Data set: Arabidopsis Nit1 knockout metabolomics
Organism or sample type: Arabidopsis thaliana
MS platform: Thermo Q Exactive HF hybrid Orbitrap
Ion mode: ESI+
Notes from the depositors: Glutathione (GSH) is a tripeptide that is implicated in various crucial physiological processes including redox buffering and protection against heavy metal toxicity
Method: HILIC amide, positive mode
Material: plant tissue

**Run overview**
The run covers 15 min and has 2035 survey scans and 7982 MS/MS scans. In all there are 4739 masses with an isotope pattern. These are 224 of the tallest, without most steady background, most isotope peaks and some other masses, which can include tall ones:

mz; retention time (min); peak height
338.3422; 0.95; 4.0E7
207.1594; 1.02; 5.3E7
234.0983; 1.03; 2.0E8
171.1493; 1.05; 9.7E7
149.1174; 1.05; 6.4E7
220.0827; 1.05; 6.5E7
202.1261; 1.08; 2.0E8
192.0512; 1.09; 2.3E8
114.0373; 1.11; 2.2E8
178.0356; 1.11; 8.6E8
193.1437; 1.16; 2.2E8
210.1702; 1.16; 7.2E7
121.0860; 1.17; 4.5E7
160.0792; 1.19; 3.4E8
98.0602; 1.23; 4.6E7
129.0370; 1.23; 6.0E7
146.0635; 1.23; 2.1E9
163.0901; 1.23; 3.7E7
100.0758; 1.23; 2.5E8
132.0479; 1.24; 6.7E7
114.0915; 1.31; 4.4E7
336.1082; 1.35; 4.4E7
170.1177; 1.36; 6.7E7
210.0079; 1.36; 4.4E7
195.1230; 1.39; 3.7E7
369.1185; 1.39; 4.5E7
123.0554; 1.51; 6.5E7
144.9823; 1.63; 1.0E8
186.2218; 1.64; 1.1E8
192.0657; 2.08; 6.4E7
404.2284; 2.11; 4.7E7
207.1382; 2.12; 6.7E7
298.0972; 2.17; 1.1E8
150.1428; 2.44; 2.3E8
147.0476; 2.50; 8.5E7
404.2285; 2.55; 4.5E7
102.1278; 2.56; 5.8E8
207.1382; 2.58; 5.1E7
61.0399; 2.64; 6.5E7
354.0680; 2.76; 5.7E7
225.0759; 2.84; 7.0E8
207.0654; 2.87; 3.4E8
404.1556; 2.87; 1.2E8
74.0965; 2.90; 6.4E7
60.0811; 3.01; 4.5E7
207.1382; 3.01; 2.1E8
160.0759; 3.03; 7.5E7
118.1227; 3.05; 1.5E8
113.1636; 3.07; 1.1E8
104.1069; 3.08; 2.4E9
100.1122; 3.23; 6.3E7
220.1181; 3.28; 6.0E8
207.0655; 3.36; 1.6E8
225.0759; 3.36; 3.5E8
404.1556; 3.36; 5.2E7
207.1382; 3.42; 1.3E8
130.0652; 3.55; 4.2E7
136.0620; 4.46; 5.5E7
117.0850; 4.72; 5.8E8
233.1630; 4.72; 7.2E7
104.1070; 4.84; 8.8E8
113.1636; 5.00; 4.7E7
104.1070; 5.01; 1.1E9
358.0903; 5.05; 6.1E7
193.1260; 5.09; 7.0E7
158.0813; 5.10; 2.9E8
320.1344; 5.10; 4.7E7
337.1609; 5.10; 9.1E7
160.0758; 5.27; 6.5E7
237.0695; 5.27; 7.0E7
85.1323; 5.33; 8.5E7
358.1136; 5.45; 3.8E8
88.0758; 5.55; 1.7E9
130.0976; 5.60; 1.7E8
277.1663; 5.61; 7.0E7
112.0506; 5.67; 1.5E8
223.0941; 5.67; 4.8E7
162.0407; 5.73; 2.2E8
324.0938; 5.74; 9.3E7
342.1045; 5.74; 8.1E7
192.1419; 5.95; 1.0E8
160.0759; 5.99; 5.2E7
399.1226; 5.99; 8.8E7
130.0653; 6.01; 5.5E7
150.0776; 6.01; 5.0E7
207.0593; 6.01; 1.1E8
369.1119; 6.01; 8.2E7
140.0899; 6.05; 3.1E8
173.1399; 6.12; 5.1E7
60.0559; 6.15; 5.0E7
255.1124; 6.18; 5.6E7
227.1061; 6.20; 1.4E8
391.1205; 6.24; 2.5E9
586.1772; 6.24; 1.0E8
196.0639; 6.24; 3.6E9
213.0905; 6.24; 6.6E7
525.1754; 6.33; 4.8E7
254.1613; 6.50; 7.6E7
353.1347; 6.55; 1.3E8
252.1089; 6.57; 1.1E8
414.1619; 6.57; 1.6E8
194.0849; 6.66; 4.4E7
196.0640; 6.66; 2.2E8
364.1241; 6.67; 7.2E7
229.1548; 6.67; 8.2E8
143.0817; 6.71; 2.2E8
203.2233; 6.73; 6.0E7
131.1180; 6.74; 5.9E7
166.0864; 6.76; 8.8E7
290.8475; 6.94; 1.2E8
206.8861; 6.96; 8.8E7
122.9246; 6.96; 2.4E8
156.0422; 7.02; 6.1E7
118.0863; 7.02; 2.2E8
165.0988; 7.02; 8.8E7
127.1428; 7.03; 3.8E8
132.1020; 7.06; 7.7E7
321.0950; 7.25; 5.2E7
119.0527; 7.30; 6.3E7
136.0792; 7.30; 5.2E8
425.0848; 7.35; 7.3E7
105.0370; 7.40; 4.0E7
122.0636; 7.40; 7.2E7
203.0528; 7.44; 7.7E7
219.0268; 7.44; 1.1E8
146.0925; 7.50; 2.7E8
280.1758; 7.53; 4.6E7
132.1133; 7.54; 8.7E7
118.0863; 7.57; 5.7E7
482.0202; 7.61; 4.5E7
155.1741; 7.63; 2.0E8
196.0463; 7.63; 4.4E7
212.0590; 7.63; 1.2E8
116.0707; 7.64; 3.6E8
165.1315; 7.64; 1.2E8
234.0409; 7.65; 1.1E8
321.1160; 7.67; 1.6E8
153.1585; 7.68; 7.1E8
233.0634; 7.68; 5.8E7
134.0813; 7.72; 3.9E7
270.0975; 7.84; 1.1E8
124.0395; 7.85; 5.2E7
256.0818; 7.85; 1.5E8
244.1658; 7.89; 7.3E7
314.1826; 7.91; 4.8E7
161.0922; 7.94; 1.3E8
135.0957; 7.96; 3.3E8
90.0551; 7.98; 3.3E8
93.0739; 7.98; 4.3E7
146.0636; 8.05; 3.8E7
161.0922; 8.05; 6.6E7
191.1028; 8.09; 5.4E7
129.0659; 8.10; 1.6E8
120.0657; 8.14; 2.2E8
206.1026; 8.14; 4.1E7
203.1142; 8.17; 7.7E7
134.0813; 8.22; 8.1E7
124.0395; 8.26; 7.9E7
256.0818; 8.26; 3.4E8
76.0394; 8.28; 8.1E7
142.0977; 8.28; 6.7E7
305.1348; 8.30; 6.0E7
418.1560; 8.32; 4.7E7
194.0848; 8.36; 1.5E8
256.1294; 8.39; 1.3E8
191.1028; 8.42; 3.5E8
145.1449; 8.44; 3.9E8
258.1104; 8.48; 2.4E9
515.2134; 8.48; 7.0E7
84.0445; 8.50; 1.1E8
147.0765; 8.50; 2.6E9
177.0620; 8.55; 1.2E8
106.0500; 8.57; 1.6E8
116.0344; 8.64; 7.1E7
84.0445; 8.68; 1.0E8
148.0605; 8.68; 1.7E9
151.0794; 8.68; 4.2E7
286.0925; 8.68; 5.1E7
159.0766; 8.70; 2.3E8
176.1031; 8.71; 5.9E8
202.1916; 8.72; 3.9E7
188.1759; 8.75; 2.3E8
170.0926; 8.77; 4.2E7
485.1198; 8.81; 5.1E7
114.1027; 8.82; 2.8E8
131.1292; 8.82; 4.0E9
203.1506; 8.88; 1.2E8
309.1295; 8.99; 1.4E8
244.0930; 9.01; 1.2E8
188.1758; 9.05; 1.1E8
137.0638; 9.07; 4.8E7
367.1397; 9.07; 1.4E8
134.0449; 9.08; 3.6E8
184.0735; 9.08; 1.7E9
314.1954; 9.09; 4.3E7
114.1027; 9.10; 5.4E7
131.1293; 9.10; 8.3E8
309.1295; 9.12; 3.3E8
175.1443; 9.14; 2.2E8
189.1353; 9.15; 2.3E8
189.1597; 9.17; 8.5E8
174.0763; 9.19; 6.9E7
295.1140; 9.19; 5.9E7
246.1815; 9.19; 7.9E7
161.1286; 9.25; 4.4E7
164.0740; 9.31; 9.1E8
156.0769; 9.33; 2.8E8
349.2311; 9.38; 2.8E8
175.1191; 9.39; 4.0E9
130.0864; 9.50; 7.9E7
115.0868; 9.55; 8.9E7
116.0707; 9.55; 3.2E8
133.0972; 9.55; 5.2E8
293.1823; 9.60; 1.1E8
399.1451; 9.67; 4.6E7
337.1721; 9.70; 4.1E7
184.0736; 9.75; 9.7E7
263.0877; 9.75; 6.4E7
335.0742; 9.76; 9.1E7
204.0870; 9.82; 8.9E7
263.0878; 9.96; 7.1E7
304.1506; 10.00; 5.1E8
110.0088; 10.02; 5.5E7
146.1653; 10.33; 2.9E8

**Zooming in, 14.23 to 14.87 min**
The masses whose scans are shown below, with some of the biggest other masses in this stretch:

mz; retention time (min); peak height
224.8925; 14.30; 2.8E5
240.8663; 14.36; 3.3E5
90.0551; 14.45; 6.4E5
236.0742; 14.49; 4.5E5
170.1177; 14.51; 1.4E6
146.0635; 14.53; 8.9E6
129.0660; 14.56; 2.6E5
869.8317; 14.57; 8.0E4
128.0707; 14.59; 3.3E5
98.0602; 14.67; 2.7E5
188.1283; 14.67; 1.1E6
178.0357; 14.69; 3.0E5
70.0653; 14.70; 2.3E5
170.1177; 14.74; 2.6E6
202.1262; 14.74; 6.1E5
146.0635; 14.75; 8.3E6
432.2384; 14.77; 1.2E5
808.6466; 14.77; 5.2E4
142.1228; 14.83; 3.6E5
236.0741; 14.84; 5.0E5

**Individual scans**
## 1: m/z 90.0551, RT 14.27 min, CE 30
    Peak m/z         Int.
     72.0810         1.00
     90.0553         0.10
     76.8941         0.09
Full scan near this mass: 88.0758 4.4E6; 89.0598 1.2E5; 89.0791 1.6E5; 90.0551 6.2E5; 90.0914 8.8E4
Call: Ion formula C3H8NO2+; adduct and structure open. A better scan would help confirm this. Some main peaks are unassigned, so the spectrum may be mixed.

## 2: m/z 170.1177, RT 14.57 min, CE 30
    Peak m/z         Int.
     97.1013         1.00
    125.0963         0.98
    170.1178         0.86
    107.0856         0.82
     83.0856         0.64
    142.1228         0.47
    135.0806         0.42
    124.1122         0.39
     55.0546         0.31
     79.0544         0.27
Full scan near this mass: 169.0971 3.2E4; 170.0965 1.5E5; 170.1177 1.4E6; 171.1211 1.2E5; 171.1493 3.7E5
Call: Ion formula C9H16NO2+; adduct and structure open. (p = 1.00).
Annotated peaks:
m/z 170.1178 C9H16NO2+ precursor
m/z 142.1228 C8H16NO+ (loss of CO)
m/z 135.0806 C9H11O+ (loss of H2O + NH3)
m/z 125.0963 C8H13O+ (loss of CH3NO)
m/z 124.1122 C8H14N+ (loss of CH2O2)
m/z 107.0856 C8H11+ (loss of CH5NO2)
m/z 97.1013 C7H13+ (loss of C2H3NO2)
m/z 83.0856 C6H11+ (loss of C3H5NO2)
m/z 79.0544 C6H7+ (loss of C3H9NO2)
m/z 55.0546 C4H7+

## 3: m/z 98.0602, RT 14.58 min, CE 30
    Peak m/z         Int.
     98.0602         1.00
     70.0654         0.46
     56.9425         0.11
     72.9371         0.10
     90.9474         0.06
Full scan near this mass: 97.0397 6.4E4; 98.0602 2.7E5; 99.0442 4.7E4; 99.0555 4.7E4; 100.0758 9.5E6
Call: Ion formula C5H8NO+; adduct and structure open. May be an in-source fragment. (p = 0.99).
Annotated peaks:
m/z 98.0602 C5H8NO+ precursor
m/z 70.0654 C4H8N+ (loss of CO)

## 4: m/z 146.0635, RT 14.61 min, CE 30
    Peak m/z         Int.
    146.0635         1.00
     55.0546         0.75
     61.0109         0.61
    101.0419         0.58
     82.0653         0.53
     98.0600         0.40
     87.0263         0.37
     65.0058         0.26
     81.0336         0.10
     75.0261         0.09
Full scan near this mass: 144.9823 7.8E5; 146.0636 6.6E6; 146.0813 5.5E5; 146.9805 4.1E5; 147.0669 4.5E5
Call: Ion formula C6H12NOS+; adduct and structure open. (p = 1.00). Class: Sulfoxides.
Annotated peaks:
m/z 146.0635 C6H12NOS+ precursor
m/z 101.0419 C5H9S+ (loss of CH3NO)
m/z 98.0600 C5H8NO+ (loss of CH4S)
m/z 87.0263 C4H7S+ (loss of C2H5NO)
m/z 82.0653 C5H8N+ (loss of CH4OS)
m/z 81.0336 C5H5O+
m/z 75.0261 C3H7S+ (loss of C3H5NO)
m/z 65.0058 CH5OS+ (loss of C5H7N)
m/z 61.0109 C2H5S+ (loss of C4H7NO)
m/z 55.0546 C4H7+ (loss of C2H5NOS)

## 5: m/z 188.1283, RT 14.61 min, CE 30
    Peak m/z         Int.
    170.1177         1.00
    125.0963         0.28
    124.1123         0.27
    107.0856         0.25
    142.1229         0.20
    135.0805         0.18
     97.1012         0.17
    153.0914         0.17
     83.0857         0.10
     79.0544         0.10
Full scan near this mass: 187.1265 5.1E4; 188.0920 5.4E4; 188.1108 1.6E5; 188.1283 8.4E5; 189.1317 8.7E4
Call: Ion formula C9H18NO3+; adduct and structure open. (p = 1.00). Class: Fatty Acyls.
Annotated peaks:
m/z 170.1177 C9H16NO2+ (loss of H2O)
m/z 153.0914 C9H13O2+ (loss of H2O + NH3)
m/z 142.1229 C8H16NO+ (loss of CH2O2)
m/z 135.0805 C9H11O+ (loss of 2 H2O + NH3)
m/z 125.0963 C8H13O+ (loss of CH5NO2)
m/z 124.1123 C8H14N+ (loss of CH2O2 + H2O)
m/z 107.0856 C8H11+
m/z 97.1012 C7H13+ (loss of C2H5NO3)
m/z 83.0857 C6H11+
m/z 79.0544 C6H7+

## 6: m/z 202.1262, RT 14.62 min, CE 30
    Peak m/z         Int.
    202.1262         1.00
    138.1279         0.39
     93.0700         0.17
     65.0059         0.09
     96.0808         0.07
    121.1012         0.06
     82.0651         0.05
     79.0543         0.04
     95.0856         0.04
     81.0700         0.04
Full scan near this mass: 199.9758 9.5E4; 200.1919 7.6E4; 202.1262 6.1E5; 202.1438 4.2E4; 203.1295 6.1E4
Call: Level 2: 9-methanesulfinylnonanenitrile | C10H19NOS | [M+H]+ | CS(=O)CCCCCCCCC#N. Belongs to Sulfoxides.
Annotated peaks:
m/z 202.1262 C10H20NOS+ precursor
m/z 138.1279 C9H16N+ (piece *CCCCCCCCC#N)
m/z 121.1012 C9H13+
m/z 96.0808 C6H10N+ (piece *CCCCCC#N)
m/z 95.0856 C7H11+
m/z 93.0700 C7H9+
m/z 82.0651 C5H8N+ (piece *CCCCC#N)
m/z 81.0700 C6H9+
m/z 79.0543 C6H7+

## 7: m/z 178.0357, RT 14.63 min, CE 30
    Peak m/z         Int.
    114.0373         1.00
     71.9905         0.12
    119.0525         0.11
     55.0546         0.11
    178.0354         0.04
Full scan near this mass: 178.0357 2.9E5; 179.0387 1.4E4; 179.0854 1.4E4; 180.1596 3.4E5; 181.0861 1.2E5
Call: sulforaphane, C[S+]([O-])CCCCN=C=S or a close isomer (C6H11NOS2, [M+H]+). (p = 0.96). Class: Sulfoxides.
Chance of each structure for C6H11NOS2 [M+H]+:
sulforaphane, C[S+]([O-])CCCCN=C=S, p=47%
none of these, p=53%
Annotated peaks:
m/z 178.0354 C6H12NOS2+ precursor
m/z 119.0525 C5H11OS+ (loss of CHNS)
m/z 114.0373 C5H8NS+ (loss of CH4OS)
m/z 71.9905 C2H2NS+
m/z 55.0546 C4H7+

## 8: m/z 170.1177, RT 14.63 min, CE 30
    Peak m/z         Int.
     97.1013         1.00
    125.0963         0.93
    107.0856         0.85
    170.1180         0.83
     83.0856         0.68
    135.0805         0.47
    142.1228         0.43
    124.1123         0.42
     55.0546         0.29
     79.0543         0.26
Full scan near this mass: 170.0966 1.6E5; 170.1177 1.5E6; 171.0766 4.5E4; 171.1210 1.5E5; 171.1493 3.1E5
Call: Ion formula C9H16NO2+; adduct and structure open. (p = 1.00).
Annotated peaks:
m/z 170.1180 C9H16NO2+ precursor
m/z 142.1228 C8H16NO+ (loss of CO)
m/z 135.0805 C9H11O+ (loss of H2O + NH3)
m/z 125.0963 C8H13O+ (loss of CH3NO)
m/z 124.1123 C8H14N+ (loss of CH2O2)
m/z 107.0856 C8H11+ (loss of CH5NO2)
m/z 97.1013 C7H13+ (loss of C2H3NO2)
m/z 83.0856 C6H11+ (loss of C3H5NO2)
m/z 79.0543 C6H7+ (loss of C3H9NO2)
m/z 55.0546 C4H7+

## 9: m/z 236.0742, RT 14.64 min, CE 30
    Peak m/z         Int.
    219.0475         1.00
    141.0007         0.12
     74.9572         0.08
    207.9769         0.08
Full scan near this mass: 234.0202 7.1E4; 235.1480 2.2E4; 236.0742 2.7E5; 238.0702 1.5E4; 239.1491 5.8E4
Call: Ion formula C12H14NO2S+; adduct and structure open. (p = 0.93).
Annotated peaks:
m/z 219.0475 C12H11O2S+ (loss of NH3)
m/z 141.0007 C6H5O2S+ (loss of C6H9N)

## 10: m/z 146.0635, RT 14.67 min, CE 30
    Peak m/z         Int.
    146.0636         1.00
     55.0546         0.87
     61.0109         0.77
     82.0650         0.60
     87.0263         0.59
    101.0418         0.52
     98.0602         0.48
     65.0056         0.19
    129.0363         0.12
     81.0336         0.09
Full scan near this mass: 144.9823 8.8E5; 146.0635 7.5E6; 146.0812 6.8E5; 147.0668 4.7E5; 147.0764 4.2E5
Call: Ion formula C6H12NOS+; adduct and structure open. (p = 1.00). Class: Sulfoxides.
Annotated peaks:
m/z 146.0636 C6H12NOS+ precursor
m/z 129.0363 C6H9OS+ (loss of NH3)
m/z 101.0418 C5H9S+ (loss of CH3NO)
m/z 98.0602 C5H8NO+ (loss of CH4S)
m/z 87.0263 C4H7S+ (loss of C2H5NO)
m/z 82.0650 C5H8N+ (loss of CH4OS)
m/z 81.0336 C5H5O+
m/z 65.0056 CH5OS+ (loss of C5H7N)
m/z 61.0109 C2H5S+ (loss of C4H7NO)
m/z 55.0546 C4H7+ (loss of C2H5NOS)

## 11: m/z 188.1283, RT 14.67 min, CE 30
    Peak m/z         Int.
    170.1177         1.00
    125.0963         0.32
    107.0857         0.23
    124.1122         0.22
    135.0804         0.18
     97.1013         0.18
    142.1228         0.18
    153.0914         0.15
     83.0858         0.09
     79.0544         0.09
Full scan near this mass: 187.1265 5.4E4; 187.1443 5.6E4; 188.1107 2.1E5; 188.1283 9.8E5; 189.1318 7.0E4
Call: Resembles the [M+H]+ spectrum of Azelaic acid (O=C(O)CCCCCCCC(=O)O, m/z 189.1121); the precursor differs by +HN -O. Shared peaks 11, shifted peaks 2. That gives C9H17NO3 ([M+H]+). The formula is firmer than the structure.
Annotated peaks:
m/z 170.1177 C9H16NO2+ (loss of H2O)
m/z 153.0914 C9H13O2+ (loss of H2O + NH3)
m/z 142.1228 C8H16NO+ (loss of CH2O2)
m/z 135.0804 C9H11O+ (loss of 2 H2O + NH3)
m/z 125.0963 C8H13O+ (loss of CH5NO2)
m/z 124.1122 C8H14N+ (loss of CH2O2 + H2O)
m/z 107.0857 C8H11+
m/z 97.1013 C7H13+ (loss of C2H5NO3)
m/z 83.0858 C6H11+
m/z 79.0544 C6H7+

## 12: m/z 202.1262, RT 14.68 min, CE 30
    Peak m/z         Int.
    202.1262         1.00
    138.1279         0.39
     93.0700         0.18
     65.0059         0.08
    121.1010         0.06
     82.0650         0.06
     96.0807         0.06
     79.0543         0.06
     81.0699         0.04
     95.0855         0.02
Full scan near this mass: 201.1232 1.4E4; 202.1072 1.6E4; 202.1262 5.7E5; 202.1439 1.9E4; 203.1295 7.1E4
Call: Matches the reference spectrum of 9-methanesulfinylnonanenitrile. Formula C10H19NOS, ion [M+H]+, structure C(CCCCCCCC#N)S(C)=O. Belongs to Organosulfur compounds > Sulfoxides.
Annotated peaks:
m/z 202.1262 C10H20NOS+ precursor
m/z 138.1279 C9H16N+ (piece *CCCCCCCCC#N)
m/z 121.1010 C9H13+
m/z 96.0807 C6H10N+ (piece *CCCCCC#N)
m/z 95.0855 C7H11+
m/z 93.0700 C7H9+
m/z 82.0650 C5H8N+ (piece *CCCCC#N)
m/z 81.0699 C6H9+
m/z 79.0543 C6H7+

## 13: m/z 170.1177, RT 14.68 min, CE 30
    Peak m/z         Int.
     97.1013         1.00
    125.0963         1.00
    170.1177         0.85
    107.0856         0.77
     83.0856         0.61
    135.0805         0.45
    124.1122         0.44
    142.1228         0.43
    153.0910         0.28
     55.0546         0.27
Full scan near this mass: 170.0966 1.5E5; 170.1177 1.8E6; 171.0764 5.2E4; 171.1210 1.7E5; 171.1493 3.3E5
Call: Ion formula C9H16NO2+; adduct and structure open. (p = 1.00).
Annotated peaks:
m/z 170.1177 C9H16NO2+ precursor
m/z 153.0910 C9H13O2+ (loss of NH3)
m/z 142.1228 C8H16NO+ (loss of CO)
m/z 135.0805 C9H11O+ (loss of H2O + NH3)
m/z 125.0963 C8H13O+ (loss of CH3NO)
m/z 124.1122 C8H14N+ (loss of CH2O2)
m/z 107.0856 C8H11+ (loss of CH5NO2)
m/z 97.1013 C7H13+ (loss of C2H3NO2)
m/z 83.0856 C6H11+ (loss of C3H5NO2)
m/z 55.0546 C4H7+

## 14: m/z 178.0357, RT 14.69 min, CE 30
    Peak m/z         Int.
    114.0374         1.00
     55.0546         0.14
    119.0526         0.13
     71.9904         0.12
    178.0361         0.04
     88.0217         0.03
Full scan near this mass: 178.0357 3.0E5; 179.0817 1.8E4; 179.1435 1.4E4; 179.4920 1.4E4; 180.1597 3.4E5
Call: sulforaphane, C[S+]([O-])CCCCN=C=S or a close isomer (C6H11NOS2, [M+H]+). (p = 0.96). Class: Sulfoxides.
Chance of each structure for C6H11NOS2 [M+H]+:
sulforaphane, C[S+]([O-])CCCCN=C=S, p=47%
none of these, p=53%
Annotated peaks:
m/z 178.0361 C6H12NOS2+ precursor
m/z 119.0526 C5H11OS+ (loss of CHNS)
m/z 114.0374 C5H8NS+ (loss of CH4OS)
m/z 71.9904 C2H2NS+
m/z 55.0546 C4H7+

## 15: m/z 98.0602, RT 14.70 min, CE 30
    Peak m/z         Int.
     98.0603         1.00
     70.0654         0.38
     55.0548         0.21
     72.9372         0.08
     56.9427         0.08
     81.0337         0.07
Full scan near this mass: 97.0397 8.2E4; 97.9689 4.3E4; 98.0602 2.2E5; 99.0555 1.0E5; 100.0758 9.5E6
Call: Ion formula C5H8NO+; adduct and structure open. May be an in-source fragment. (p = 1.00).
Annotated peaks:
m/z 98.0603 C5H8NO+ precursor
m/z 81.0337 C5H5O+ (loss of NH3)
m/z 70.0654 C4H8N+ (loss of CO)
m/z 55.0548 C4H7+ (loss of HNCO)

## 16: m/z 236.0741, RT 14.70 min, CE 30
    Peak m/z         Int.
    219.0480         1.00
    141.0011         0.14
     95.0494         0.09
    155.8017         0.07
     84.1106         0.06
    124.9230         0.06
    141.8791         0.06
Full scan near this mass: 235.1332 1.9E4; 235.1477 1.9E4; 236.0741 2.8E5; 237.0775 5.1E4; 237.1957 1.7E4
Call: Best structure, with high confidence: Diphenylsulfone, O=S(=O)(c1ccccc1)c1ccccc1 (C12H10O2S, [M+NH4]+). (p = 0.94). Class: Benzene and substituted derivatives.
Chance of each structure for C12H10O2S [M+NH4]+:
Diphenylsulfone, O=S(=O)(c1ccccc1)c1ccccc1, p=94%
none of these, p=6%
Annotated peaks:
m/z 219.0480 C12H11O2S+ (loss of NH3)
m/z 141.0011 C6H5O2S+ (piece *S(=O)(=O)c1ccccc1)
m/z 95.0494 C6H7O+

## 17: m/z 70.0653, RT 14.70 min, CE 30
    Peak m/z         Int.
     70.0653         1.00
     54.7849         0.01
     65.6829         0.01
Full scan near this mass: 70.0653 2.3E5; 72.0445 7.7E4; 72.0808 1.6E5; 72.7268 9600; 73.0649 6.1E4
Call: Ion formula C4H8N+; adduct and structure open. May be an in-source fragment.

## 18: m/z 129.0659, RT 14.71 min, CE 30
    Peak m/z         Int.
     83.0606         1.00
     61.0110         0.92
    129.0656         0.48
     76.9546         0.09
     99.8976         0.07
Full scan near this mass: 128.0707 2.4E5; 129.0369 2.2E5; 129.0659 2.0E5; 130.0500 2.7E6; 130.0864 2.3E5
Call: Ion formula C5H9N2O2+; adduct and structure open. (p = 0.92). Class: Carboxylic acids and derivatives.
Annotated peaks:
m/z 129.0656 C5H9N2O2+ precursor
m/z 83.0606 C4H7N2+ (loss of CH2O2)

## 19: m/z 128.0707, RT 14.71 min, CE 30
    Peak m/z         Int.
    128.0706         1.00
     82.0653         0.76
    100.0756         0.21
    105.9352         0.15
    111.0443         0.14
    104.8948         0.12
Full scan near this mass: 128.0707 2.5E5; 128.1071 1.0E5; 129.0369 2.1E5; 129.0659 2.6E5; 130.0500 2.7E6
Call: Likely formula C6H9NO2 ([M+H]+, ion C6H10NO2+). (p = 0.73). Class: Carboxylic acids and derivatives.
Chance of each structure for C6H9NO2 [M+H]+:
3-amino-5-ethylideneoxolan-2-one, CC=C1CC(N)C(=O)O1, p=14%
none of these, p=86%
Annotated peaks:
m/z 128.0706 C6H10NO2+ precursor
m/z 111.0443 C6H7O2+ (loss of NH3)
m/z 100.0756 C5H10NO+ (loss of CO)
m/z 82.0653 C5H8N+ (loss of CH2O2)

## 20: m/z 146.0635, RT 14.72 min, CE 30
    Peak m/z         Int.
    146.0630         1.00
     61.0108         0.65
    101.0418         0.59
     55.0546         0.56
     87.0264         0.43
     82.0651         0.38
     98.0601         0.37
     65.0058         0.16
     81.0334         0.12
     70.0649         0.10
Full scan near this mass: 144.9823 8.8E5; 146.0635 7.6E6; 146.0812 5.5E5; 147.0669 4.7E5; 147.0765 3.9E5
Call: Ion formula C6H12NOS+; adduct and structure open. (p = 1.00). Class: Sulfoxides.
Annotated peaks:
m/z 146.0630 C6H12NOS+ precursor
m/z 101.0418 C5H9S+ (loss of CH3NO)
m/z 98.0601 C5H8NO+ (loss of CH4S)
m/z 87.0264 C4H7S+ (loss of C2H5NO)
m/z 82.0651 C5H8N+ (loss of CH4OS)
m/z 81.0334 C5H5O+
m/z 70.0649 C4H8N+ (loss of C2H4OS)
m/z 65.0058 CH5OS+ (loss of C5H7N)
m/z 61.0108 C2H5S+ (loss of C4H7NO)
m/z 55.0546 C4H7+ (loss of C2H5NOS)

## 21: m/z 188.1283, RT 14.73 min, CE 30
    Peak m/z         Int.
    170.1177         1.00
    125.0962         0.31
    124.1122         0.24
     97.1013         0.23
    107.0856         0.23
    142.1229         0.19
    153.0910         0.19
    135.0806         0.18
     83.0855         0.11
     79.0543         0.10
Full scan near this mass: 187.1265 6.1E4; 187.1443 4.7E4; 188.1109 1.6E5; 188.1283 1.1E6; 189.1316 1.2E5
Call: Likely formula C9H17NO3 ([M+H]+, ion C9H18NO3+). (p = 0.98). Class: Fatty Acyls.
Chance of each structure for C9H17NO3 [M+H]+:
9-amino-9-oxononanoic acid, NC(=O)CCCCCCCC(=O)O, p=33%
8-amino-7-oxononanoic acid, CC(N)C(=O)CCCCCC(=O)O, p=7%
8-amino-2-methyl-8-oxooctanoic acid, CC(CCCCCC(N)=O)C(=O)O, p=5%
none of these, p=55%
Annotated peaks:
m/z 170.1177 C9H16NO2+ (loss of H2O)
m/z 153.0910 C9H13O2+ (loss of H2O + NH3)
m/z 142.1229 C8H16NO+ (loss of CH2O2)
m/z 135.0806 C9H11O+ (loss of 2 H2O + NH3)
m/z 125.0962 C8H13O+ (loss of CH5NO2)
m/z 124.1122 C8H14N+ (loss of CH2O2 + H2O)
m/z 107.0856 C8H11+
m/z 97.1013 C7H13+ (loss of C2H5NO3)
m/z 83.0855 C6H11+
m/z 79.0543 C6H7+

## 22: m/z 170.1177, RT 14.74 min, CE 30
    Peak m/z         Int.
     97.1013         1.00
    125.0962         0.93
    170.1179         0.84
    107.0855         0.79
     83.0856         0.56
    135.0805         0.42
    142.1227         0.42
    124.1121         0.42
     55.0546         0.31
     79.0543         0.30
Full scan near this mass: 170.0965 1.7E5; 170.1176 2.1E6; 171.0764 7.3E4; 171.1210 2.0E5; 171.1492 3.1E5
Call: Ion formula C9H16NO2+; adduct and structure open. (p = 1.00).
Annotated peaks:
m/z 170.1179 C9H16NO2+ precursor
m/z 142.1227 C8H16NO+ (loss of CO)
m/z 135.0805 C9H11O+ (loss of H2O + NH3)
m/z 125.0962 C8H13O+ (loss of CH3NO)
m/z 124.1121 C8H14N+ (loss of CH2O2)
m/z 107.0855 C8H11+ (loss of CH5NO2)
m/z 97.1013 C7H13+ (loss of C2H3NO2)
m/z 83.0856 C6H11+ (loss of C3H5NO2)
m/z 79.0543 C6H7+ (loss of C3H9NO2)
m/z 55.0546 C4H7+

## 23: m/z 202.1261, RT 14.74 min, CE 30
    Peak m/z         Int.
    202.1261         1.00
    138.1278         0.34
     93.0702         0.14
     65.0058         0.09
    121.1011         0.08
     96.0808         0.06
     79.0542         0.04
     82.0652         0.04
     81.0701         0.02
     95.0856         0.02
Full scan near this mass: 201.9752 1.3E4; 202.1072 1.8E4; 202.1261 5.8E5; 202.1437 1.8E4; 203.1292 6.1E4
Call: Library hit: 9-methanesulfinylnonanenitrile; C10H19NOS; [M+H]+; C(#N)CCCCCCCCS(C)=O. (Sulfoxides).
Annotated peaks:
m/z 202.1261 C10H20NOS+ precursor
m/z 138.1278 C9H16N+ (piece *CCCCCCCCC#N)
m/z 121.1011 C9H13+
m/z 96.0808 C6H10N+ (piece *CCCCCC#N)
m/z 95.0856 C7H11+
m/z 93.0702 C7H9+
m/z 82.0652 C5H8N+ (piece *CCCCC#N)
m/z 81.0701 C6H9+
m/z 79.0542 C6H7+

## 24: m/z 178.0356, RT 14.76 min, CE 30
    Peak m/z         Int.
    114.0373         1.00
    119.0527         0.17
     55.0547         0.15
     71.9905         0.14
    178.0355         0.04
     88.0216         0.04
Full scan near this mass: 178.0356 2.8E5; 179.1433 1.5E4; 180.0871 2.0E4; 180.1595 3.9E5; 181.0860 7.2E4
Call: sulforaphane, C[S+]([O-])CCCCN=C=S or a close isomer (C6H11NOS2, [M+H]+). (p = 0.96). Class: Sulfoxides.
Chance of each structure for C6H11NOS2 [M+H]+:
sulforaphane, C[S+]([O-])CCCCN=C=S, p=47%
none of these, p=53%
Annotated peaks:
m/z 178.0355 C6H12NOS2+ precursor
m/z 119.0527 C5H11OS+ (loss of CHNS)
m/z 114.0373 C5H8NS+ (loss of CH4OS)
m/z 71.9905 C2H2NS+
m/z 55.0547 C4H7+

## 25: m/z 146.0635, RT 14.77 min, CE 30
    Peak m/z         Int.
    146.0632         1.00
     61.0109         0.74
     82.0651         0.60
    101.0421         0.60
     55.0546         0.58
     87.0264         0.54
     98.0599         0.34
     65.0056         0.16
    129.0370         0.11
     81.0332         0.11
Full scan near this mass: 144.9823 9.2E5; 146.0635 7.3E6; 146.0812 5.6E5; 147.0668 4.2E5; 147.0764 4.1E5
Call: Ion formula C6H12NOS+; adduct and structure open. (p = 1.00). Class: Sulfoxides.
Annotated peaks:
m/z 146.0632 C6H12NOS+ precursor
m/z 129.0370 C6H9OS+ (loss of NH3)
m/z 101.0421 C5H9S+ (loss of CH3NO)
m/z 98.0599 C5H8NO+ (loss of CH4S)
m/z 87.0264 C4H7S+ (loss of C2H5NO)
m/z 82.0651 C5H8N+ (loss of CH4OS)
m/z 81.0332 C5H5O+
m/z 65.0056 CH5OS+ (loss of C5H7N)
m/z 61.0109 C2H5S+ (loss of C4H7NO)
m/z 55.0546 C4H7+ (loss of C2H5NOS)

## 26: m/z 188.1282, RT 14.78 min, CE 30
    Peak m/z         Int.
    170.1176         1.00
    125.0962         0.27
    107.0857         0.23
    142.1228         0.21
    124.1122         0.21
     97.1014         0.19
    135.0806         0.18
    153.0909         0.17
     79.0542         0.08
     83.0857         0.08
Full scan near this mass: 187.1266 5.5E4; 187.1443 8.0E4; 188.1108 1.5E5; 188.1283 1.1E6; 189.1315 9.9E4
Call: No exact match. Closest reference: Azelaic acid, O=C(O)CCCCCCCC(=O)O ([M+H]+ 189.1121), shifted by -0.9840 (+HN -O). 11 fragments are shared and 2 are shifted. So [M+H]+ of C9H17NO3. The link is tentative.
Annotated peaks:
m/z 170.1176 C9H16NO2+ (loss of H2O)
m/z 153.0909 C9H13O2+ (loss of H2O + NH3)
m/z 142.1228 C8H16NO+ (loss of CH2O2)
m/z 135.0806 C9H11O+ (loss of 2 H2O + NH3)
m/z 125.0962 C8H13O+ (loss of CH5NO2)
m/z 124.1122 C8H14N+ (loss of CH2O2 + H2O)
m/z 107.0857 C8H11+
m/z 97.1014 C7H13+ (loss of C2H5NO3)
m/z 83.0857 C6H11+
m/z 79.0542 C6H7+

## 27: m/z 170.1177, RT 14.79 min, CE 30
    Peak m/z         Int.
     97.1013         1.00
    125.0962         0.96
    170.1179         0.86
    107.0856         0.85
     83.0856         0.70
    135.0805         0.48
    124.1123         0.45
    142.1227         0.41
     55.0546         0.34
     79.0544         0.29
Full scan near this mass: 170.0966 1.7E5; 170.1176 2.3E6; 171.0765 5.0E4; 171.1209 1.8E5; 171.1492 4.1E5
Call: Ion formula C9H16NO2+; adduct and structure open. (p = 1.00).
Annotated peaks:
m/z 170.1179 C9H16NO2+ precursor
m/z 142.1227 C8H16NO+ (loss of CO)
m/z 135.0805 C9H11O+ (loss of H2O + NH3)
m/z 125.0962 C8H13O+ (loss of CH3NO)
m/z 124.1123 C8H14N+ (loss of CH2O2)
m/z 107.0856 C8H11+ (loss of CH5NO2)
m/z 97.1013 C7H13+ (loss of C2H3NO2)
m/z 83.0856 C6H11+ (loss of C3H5NO2)
m/z 79.0544 C6H7+ (loss of C3H9NO2)
m/z 55.0546 C4H7+

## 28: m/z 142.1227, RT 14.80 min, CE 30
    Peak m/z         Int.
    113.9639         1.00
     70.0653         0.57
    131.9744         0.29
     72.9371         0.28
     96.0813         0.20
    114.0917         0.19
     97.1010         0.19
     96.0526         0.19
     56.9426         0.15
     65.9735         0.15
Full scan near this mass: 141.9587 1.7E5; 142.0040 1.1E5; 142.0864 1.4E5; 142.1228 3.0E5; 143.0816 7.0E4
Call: Ion formula C8H16NO+; adduct and structure open. The spectrum may be mixed.

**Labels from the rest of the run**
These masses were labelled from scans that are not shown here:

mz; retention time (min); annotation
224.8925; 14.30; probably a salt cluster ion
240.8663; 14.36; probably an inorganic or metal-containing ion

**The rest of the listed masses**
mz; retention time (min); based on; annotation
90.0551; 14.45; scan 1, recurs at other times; probably C3H8NO2+ (the spectrum may be mixed) (perhaps background, or a peak's tail)
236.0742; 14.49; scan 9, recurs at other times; C12H14NO2S+ (perhaps background, or a peak's tail)
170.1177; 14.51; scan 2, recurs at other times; C9H16NO2+ (perhaps background, or a peak's tail)
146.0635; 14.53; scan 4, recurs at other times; C6H12NOS+ (perhaps background, or a peak's tail)
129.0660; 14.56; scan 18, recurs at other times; C5H9N2O2+ (perhaps background, or a peak's tail)
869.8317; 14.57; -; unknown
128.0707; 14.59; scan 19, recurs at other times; probably C6H9NO2 [M+H]+ (perhaps background, or a peak's tail)
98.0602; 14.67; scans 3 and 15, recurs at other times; C5H8NO+ (perhaps background, or a peak's tail)
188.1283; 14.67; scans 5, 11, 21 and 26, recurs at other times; probably C9H17NO3 [M+H]+ (perhaps background, or a peak's tail)
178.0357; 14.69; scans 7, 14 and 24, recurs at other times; sulforaphane or an isomer, C6H11NOS2 [M+H]+ (perhaps background, or a peak's tail)
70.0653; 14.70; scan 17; probably C4H8N+
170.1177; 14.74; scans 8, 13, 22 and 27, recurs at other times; C9H16NO2+ (perhaps background, or a peak's tail)
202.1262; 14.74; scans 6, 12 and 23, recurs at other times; putatively 9-methanesulfinylnonanenitrile, C10H19NOS [M+H]+ (perhaps background, or a peak's tail)
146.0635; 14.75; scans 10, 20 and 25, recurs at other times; C6H12NOS+ (perhaps background, or a peak's tail)
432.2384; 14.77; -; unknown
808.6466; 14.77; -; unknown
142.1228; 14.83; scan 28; probably C8H16NO+ (the spectrum may be mixed)
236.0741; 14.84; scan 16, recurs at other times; Diphenylsulfone, C12H10O2S [M+NH4]+, usually a lab contaminant (perhaps background, or a peak's tail)